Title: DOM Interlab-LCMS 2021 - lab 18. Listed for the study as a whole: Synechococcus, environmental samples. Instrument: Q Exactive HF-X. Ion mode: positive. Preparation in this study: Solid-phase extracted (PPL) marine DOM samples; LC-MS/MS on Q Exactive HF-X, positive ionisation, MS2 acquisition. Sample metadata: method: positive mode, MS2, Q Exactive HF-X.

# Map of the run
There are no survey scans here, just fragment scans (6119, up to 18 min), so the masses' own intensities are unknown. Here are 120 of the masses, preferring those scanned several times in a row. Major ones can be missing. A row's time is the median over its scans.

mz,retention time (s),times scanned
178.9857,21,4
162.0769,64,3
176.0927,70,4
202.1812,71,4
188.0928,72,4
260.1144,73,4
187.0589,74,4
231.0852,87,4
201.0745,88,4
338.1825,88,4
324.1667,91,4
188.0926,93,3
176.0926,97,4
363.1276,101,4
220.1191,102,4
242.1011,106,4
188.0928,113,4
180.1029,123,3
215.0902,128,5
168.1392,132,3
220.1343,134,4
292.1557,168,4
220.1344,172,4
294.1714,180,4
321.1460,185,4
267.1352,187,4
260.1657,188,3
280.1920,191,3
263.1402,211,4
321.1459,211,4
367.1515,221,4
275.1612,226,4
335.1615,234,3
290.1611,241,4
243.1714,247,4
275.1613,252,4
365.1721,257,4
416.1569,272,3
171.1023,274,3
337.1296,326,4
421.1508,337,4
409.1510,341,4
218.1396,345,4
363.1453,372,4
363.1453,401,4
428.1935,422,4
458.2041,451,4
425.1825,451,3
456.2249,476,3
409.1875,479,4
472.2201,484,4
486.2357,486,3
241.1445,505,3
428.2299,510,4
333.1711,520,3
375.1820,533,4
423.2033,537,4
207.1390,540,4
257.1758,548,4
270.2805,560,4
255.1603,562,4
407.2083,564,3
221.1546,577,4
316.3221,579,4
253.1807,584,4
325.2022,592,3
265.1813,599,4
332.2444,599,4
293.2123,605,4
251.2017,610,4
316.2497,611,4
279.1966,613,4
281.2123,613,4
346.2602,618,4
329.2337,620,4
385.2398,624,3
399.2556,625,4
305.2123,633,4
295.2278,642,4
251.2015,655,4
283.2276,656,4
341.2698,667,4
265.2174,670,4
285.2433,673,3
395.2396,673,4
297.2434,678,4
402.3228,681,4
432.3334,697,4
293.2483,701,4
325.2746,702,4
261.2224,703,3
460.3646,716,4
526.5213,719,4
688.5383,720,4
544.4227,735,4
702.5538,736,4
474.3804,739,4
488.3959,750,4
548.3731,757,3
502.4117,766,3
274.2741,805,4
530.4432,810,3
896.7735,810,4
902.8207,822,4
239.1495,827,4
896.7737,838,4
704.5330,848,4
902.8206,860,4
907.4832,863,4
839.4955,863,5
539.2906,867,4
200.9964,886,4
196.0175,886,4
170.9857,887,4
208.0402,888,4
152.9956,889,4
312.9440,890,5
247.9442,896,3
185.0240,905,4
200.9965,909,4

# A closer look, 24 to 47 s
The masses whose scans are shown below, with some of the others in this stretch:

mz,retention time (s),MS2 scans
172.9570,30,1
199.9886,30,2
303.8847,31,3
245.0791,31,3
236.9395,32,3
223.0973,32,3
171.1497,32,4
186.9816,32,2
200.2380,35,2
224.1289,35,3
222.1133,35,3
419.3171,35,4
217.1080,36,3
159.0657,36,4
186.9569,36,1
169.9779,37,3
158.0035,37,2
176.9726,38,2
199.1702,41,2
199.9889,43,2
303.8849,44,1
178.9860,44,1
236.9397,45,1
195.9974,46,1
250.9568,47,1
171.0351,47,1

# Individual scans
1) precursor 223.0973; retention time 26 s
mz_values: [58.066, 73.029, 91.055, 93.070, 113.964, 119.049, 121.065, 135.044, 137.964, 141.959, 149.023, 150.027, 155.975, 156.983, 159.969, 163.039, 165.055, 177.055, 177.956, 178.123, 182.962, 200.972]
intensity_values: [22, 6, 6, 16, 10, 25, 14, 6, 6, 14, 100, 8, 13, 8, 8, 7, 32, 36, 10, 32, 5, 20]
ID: Ion C12H15O4+, likely [M+H]+ of C12H14O4; structure open. (p = 0.96).
Peaks: 73.029: C3H5O2+; 91.055: C7H7+; 93.070: C7H9+; 119.049: C8H7O+; 121.065: C8H9O+; 135.044: C8H7O2+ (C4H8O2 lost); 149.023: C8H5O3+ (C4H10O lost); 163.039: C9H7O3+ (C3H8O lost); 165.055: C9H9O3+ (C3H6O lost); 177.055: C10H9O3+ (C2H6O lost)

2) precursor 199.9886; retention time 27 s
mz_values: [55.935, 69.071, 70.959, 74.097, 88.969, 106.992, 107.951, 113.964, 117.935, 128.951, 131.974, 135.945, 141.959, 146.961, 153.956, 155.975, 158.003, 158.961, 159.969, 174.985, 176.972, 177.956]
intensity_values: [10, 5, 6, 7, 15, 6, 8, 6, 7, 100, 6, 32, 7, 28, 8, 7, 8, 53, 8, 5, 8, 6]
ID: Likely inorganic or metal-containing ion. (p = 0.80)

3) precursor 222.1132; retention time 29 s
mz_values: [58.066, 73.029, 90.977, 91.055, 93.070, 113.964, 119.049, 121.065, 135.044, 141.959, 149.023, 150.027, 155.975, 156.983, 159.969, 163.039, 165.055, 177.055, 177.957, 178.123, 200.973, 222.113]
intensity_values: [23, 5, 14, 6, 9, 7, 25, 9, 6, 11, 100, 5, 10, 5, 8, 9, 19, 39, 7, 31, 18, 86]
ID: The ion is C12H16NO3+. (p = 1.00).
Possible structures for C12H16NO3 [M]+ (probability): 0.10 C[N+](C)(C)CC(=O)c1ccc(C(=O)O)cc1 (in silico); 0.03 [2-(1,3-benzodioxol-5-yl)-2-oxoethyl]-trimethylazanium, C[N+](C)(C)CC(=O)c1ccc2c(c1)OCO2; 0.87 other
Peaks: 58.066: C3H8N+; 73.029: C3H5O2+; 91.055: C7H7+; 93.070: C7H9+; 119.049: C8H7O+; 121.065: C8H9O+; 135.044: C8H7O2+ (C4H9NO lost); 149.023: C8H5O3+ (C4H11N lost); 163.039: C9H7O3+ (C3H9N lost); 165.055: C9H9O3+ (C3H7N lost); 177.055: C10H9O3+ (C2H7N lost); 178.123: C11H16NO+ (CO2 lost); 222.113: C12H16NO3+ precursor

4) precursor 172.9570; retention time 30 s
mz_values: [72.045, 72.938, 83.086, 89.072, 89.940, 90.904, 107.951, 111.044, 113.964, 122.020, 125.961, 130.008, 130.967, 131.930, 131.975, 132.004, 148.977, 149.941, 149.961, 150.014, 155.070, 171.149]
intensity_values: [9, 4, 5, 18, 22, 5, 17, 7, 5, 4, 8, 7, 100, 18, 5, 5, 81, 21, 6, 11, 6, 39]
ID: Unassigned.

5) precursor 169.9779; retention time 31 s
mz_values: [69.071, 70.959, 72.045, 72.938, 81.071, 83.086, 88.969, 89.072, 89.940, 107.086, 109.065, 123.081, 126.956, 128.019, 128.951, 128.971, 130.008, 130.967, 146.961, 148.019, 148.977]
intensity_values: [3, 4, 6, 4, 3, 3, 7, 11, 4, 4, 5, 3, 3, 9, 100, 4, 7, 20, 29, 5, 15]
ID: Likely iron adduct ion: FeC4H6N2O2+. (p = 0.97)

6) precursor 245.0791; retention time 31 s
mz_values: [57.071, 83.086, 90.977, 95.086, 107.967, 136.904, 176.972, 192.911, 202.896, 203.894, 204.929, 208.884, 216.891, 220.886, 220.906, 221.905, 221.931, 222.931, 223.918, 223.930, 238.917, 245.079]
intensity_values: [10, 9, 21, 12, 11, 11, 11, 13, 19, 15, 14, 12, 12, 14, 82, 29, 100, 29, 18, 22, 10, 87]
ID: The ion is C12H14NaO4+. This ion alone may not settle the call. Much of the strong signal is not assigned to this ion.

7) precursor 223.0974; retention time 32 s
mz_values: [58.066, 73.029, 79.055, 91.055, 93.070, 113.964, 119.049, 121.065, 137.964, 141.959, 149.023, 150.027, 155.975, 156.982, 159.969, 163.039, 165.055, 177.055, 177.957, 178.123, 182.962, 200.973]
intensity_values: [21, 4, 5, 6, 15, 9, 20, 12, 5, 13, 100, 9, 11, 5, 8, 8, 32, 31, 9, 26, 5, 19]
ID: Ion C12H15O4+, likely [M+H]+ of C12H14O4; structure open. (p = 0.96).
Peaks: 73.029: C3H5O2+; 79.055: C6H7+; 91.055: C7H7+; 93.070: C7H9+; 119.049: C8H7O+; 121.065: C8H9O+; 149.023: C8H5O3+ (C4H10O lost); 163.039: C9H7O3+ (C3H8O lost); 165.055: C9H9O3+ (C3H6O lost); 177.055: C10H9O3+ (C2H6O lost)

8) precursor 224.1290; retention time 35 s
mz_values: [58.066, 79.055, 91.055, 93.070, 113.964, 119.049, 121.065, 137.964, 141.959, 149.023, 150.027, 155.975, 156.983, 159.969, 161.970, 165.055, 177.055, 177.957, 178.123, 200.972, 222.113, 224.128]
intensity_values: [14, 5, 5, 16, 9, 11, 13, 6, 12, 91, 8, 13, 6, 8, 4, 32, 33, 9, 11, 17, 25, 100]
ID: Ion formula probably C12H18NO3+. This spectrum alone may not be enough to confirm it.

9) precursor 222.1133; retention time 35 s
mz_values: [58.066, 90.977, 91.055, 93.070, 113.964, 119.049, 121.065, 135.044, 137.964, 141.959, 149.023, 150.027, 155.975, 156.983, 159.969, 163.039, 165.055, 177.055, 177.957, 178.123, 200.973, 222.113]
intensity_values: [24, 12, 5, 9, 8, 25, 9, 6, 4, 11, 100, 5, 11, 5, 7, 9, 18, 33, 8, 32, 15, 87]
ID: The ion is C12H16NO3+. (p = 1.00).
Possible structures for C12H16NO3 [M]+ (probability): 0.10 C[N+](C)(C)CC(=O)c1ccc(C(=O)O)cc1 (in silico); 0.03 [2-(1,3-benzodioxol-5-yl)-2-oxoethyl]-trimethylazanium, C[N+](C)(C)CC(=O)c1ccc2c(c1)OCO2; 0.87 other
Peaks: 58.066: C3H8N+; 91.055: C7H7+; 93.070: C7H9+; 119.049: C8H7O+; 121.065: C8H9O+; 135.044: C8H7O2+ (C4H9NO lost); 149.023: C8H5O3+ (C4H11N lost); 163.039: C9H7O3+ (C3H9N lost); 165.055: C9H9O3+ (C3H7N lost); 177.055: C10H9O3+ (C2H7N lost); 178.123: C11H16NO+ (CO2 lost); 222.113: C12H16NO3+ precursor

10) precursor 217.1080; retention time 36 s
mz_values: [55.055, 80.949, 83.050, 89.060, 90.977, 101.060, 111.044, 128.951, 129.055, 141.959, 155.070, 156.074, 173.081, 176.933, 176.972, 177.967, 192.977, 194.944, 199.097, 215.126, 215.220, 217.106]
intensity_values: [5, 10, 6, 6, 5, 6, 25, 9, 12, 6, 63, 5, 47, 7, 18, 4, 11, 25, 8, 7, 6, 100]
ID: [M+H]+ of C10H16O5; a weak lead is Lactone G (AA-DEG), O=C1CCCCC(=O)OCCOCCO1 or something close to it. (p = 0.57).
Possible structures for C10H16O5 [M+H]+ (probability): 0.36 Lactone G (AA-DEG), O=C1CCCCC(=O)OCCOCCO1; 0.64 other
Peaks: 55.055: C4H7+; 83.050: C5H7O+; 89.060: C4H9O2+; 101.060: C5H9O2+; 111.044: C6H7O2+; 129.055: C6H9O3+ (C4H8O2 lost); 155.070: C8H11O3+ (C2H6O2 lost); 173.081: C8H13O4+ (C2H4O lost); 199.097: C10H15O4+ (H2O lost); 217.106: C10H17O5+ precursor

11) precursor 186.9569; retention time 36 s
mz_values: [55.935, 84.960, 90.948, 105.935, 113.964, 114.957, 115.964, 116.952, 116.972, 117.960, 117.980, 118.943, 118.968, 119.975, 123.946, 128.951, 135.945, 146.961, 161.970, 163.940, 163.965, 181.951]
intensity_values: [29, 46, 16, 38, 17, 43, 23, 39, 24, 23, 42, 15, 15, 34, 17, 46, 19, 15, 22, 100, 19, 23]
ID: Likely inorganic or metal-containing ion. (p = 0.80)

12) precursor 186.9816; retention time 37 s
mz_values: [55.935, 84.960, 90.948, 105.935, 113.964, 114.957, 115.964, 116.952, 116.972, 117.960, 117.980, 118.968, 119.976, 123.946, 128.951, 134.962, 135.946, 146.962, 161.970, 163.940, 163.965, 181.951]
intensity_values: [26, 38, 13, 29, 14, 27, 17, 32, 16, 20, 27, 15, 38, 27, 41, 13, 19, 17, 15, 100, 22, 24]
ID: Likely inorganic or metal-containing ion. (p = 0.80)

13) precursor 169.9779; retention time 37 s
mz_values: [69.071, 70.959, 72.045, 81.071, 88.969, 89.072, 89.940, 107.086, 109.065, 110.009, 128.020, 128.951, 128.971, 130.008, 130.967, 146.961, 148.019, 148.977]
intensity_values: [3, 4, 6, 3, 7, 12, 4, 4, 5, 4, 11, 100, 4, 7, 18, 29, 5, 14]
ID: Likely iron adduct ion: FeC4H6N2O2+. (p = 0.97)

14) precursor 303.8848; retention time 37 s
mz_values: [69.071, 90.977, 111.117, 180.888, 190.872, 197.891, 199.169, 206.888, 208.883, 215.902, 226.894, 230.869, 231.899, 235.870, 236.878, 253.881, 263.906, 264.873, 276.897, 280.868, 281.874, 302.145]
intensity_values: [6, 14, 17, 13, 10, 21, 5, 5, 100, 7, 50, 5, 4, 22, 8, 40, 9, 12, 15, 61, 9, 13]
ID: Likely inorganic or metal-containing ion. (p = 0.80)

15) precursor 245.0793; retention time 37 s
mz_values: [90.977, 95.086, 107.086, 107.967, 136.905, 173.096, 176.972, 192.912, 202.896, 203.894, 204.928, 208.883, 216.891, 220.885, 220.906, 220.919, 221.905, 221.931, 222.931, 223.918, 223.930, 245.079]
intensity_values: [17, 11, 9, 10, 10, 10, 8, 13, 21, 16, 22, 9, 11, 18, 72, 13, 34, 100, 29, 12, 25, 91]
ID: The ion is C12H14NaO4+. This ion alone may not settle the call. Much of the strong signal is not assigned to this ion.

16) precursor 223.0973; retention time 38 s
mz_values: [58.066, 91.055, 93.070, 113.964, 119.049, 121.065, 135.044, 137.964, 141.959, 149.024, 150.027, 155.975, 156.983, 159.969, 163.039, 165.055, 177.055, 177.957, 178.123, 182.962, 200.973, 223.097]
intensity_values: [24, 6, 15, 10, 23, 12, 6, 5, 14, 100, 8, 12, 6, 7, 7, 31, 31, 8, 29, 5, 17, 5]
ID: Ion C12H15O4+, likely [M+H]+ of C12H14O4; structure open. (p = 0.96).
Peaks: 91.055: C7H7+; 93.070: C7H9+; 119.049: C8H7O+; 121.065: C8H9O+; 135.044: C8H7O2+ (C4H8O2 lost); 149.024: C8H5O3+ (C4H10O lost); 163.039: C9H7O3+ (C3H8O lost); 165.055: C9H9O3+ (C3H6O lost); 177.055: C10H9O3+ (C2H6O lost); 223.097: C12H15O4+ precursor

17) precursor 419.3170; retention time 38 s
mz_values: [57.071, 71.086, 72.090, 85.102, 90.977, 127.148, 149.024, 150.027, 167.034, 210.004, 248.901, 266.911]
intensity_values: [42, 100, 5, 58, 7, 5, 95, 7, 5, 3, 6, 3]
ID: Ion C26H43O4+, likely [M+H]+ of C26H42O4; structure open. (p = 0.97).
Peaks: 57.071: C4H9+; 71.086: C5H11+; 85.102: C6H13+; 127.148: C9H19+; 149.024: C8H5O3+; 167.034: C8H7O4+

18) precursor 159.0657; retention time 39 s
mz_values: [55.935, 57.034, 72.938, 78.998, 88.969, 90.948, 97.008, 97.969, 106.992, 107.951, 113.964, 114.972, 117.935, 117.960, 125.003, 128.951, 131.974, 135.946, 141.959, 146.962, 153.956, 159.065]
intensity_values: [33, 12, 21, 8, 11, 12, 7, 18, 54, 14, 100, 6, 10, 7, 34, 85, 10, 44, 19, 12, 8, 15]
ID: Ion formula probably C7H11O4+. This scan alone may not settle the call. Much of the strong signal is not assigned to this ion.

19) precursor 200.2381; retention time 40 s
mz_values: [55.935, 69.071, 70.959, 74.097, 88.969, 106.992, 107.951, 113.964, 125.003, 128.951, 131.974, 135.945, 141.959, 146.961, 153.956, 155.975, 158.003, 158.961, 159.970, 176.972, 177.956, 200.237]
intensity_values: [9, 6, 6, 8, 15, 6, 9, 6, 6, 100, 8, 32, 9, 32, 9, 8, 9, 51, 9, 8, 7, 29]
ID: Likely inorganic or metal-containing ion. (p = 0.80)

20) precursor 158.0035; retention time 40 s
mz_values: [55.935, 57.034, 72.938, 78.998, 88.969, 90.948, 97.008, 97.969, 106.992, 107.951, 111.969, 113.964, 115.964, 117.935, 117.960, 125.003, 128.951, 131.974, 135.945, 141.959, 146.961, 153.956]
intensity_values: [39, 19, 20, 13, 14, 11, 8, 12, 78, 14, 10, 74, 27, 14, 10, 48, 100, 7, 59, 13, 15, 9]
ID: Likely inorganic or metal-containing ion. (p = 0.80)

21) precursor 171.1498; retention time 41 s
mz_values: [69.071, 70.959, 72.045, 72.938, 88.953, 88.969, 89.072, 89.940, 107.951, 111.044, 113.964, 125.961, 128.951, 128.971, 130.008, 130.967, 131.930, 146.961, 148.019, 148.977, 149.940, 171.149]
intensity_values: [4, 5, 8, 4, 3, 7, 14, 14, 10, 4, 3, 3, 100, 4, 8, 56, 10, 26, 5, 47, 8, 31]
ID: Ion formula probably C9H19N2O+. This spectrum alone may not be enough to confirm it. Much of the strong signal is not assigned to this ion.

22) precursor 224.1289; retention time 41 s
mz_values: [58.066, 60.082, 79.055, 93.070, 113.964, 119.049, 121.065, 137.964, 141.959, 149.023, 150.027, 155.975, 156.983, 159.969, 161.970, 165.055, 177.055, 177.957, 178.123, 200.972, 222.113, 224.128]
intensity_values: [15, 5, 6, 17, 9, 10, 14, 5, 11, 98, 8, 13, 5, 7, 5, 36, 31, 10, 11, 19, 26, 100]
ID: Ion formula probably C12H18NO3+. This spectrum alone may not be enough to confirm it.

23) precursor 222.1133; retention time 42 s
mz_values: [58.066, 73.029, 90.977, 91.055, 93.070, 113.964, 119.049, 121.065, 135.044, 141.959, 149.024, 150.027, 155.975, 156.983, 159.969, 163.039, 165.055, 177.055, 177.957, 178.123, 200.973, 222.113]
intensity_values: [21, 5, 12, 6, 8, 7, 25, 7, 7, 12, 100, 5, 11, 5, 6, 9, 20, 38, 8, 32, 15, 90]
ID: The ion is C12H16NO3+. (p = 1.00).
Possible structures for C12H16NO3 [M]+ (probability): 0.10 C[N+](C)(C)CC(=O)c1ccc(C(=O)O)cc1 (in silico); 0.03 [2-(1,3-benzodioxol-5-yl)-2-oxoethyl]-trimethylazanium, C[N+](C)(C)CC(=O)c1ccc2c(c1)OCO2; 0.87 other
Peaks: 58.066: C3H8N+; 73.029: C3H5O2+; 91.055: C7H7+; 93.070: C7H9+; 119.049: C8H7O+; 121.065: C8H9O+; 135.044: C8H7O2+ (C4H9NO lost); 149.024: C8H5O3+ (C4H11N lost); 163.039: C9H7O3+ (C3H9N lost); 165.055: C9H9O3+ (C3H7N lost); 177.055: C10H9O3+ (C2H7N lost); 178.123: C11H16NO+ (CO2 lost); 222.113: C12H16NO3+ precursor

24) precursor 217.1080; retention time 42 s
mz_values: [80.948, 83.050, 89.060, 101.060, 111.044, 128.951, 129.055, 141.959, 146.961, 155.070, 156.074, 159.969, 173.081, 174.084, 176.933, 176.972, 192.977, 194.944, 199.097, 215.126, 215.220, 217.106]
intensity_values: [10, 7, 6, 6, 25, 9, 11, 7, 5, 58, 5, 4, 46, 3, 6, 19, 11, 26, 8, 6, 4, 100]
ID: Mass differences fit H2O to 199.097. Fragments with one fitting formula: 101.060 C5H9O2+, 89.060 C4H9O2+, 83.050 C5H7O+.

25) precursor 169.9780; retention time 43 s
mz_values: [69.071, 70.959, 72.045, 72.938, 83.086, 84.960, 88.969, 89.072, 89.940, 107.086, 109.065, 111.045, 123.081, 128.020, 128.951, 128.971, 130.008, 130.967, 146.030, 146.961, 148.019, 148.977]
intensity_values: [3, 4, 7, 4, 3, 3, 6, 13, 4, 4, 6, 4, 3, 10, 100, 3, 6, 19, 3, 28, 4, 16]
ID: Likely iron adduct ion: FeC4H6N2O2+. (p = 0.97)

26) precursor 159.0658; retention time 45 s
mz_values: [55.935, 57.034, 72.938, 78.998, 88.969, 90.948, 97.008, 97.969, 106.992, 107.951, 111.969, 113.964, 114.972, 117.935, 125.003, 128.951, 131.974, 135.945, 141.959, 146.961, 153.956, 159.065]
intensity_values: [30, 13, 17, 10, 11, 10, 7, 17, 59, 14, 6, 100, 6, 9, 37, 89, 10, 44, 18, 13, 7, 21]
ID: Ion formula probably C7H11O4+. This scan alone may not settle the call. Much of the strong signal is not assigned to this ion.

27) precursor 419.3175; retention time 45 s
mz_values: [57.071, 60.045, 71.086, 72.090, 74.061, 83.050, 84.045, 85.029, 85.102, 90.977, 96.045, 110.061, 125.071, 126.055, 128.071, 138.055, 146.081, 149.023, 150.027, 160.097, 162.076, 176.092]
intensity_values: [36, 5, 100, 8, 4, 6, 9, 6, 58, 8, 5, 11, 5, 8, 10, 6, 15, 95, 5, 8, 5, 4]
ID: Ion C26H43O4+, likely [M+H]+ of C26H42O4; structure open. (p = 0.94).
Peaks: 57.071: C4H9+; 71.086: C5H11+; 83.050: C5H7O+; 85.029: C4H5O2+; 85.102: C6H13+; 149.023: C8H5O3+

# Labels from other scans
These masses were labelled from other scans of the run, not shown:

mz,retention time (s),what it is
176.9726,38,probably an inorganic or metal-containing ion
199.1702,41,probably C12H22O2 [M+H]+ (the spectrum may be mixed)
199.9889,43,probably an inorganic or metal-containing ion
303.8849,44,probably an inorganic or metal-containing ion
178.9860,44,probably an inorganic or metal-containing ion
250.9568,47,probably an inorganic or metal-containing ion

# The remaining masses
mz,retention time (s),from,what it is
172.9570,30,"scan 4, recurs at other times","unlabelled (perhaps background, or a peak's tail)"
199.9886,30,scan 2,probably an inorganic or metal-containing ion
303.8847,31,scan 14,probably an inorganic or metal-containing ion
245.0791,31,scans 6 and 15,probably C12H14NaO4+ (the spectrum may be mixed)
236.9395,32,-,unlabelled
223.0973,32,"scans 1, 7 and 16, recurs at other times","probably C12H14O4 [M+H]+ (perhaps background, or a peak's tail)"
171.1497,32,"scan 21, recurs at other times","tentatively C9H19N2O+ (the spectrum may be mixed) (perhaps background, or a peak's tail)"
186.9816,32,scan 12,probably an inorganic or metal-containing ion
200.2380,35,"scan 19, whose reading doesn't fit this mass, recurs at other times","unlabelled (perhaps background, or a peak's tail)"
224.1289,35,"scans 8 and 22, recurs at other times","tentatively C12H18NO3+ (perhaps background, or a peak's tail)"
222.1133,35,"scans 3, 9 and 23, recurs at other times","C12H16NO3+ (perhaps background, or a peak's tail)"
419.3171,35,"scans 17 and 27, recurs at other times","probably C26H42O4 [M+H]+ (perhaps background, or a peak's tail)"
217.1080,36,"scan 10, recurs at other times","tentatively Lactone G (AA-DEG) or an isomer, C10H16O5 [M+H]+, usually a lab contaminant (perhaps background, or a peak's tail)"
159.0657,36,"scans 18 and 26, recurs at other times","tentatively C7H11O4+ (the spectrum may be mixed) (perhaps background, or a peak's tail)"
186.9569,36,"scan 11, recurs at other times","probably an inorganic or metal-containing ion (perhaps background, or a peak's tail)"
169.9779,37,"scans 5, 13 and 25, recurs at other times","probably an iron adduct ion (perhaps background, or a peak's tail)"
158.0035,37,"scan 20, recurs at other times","probably an inorganic or metal-containing ion (perhaps background, or a peak's tail)"
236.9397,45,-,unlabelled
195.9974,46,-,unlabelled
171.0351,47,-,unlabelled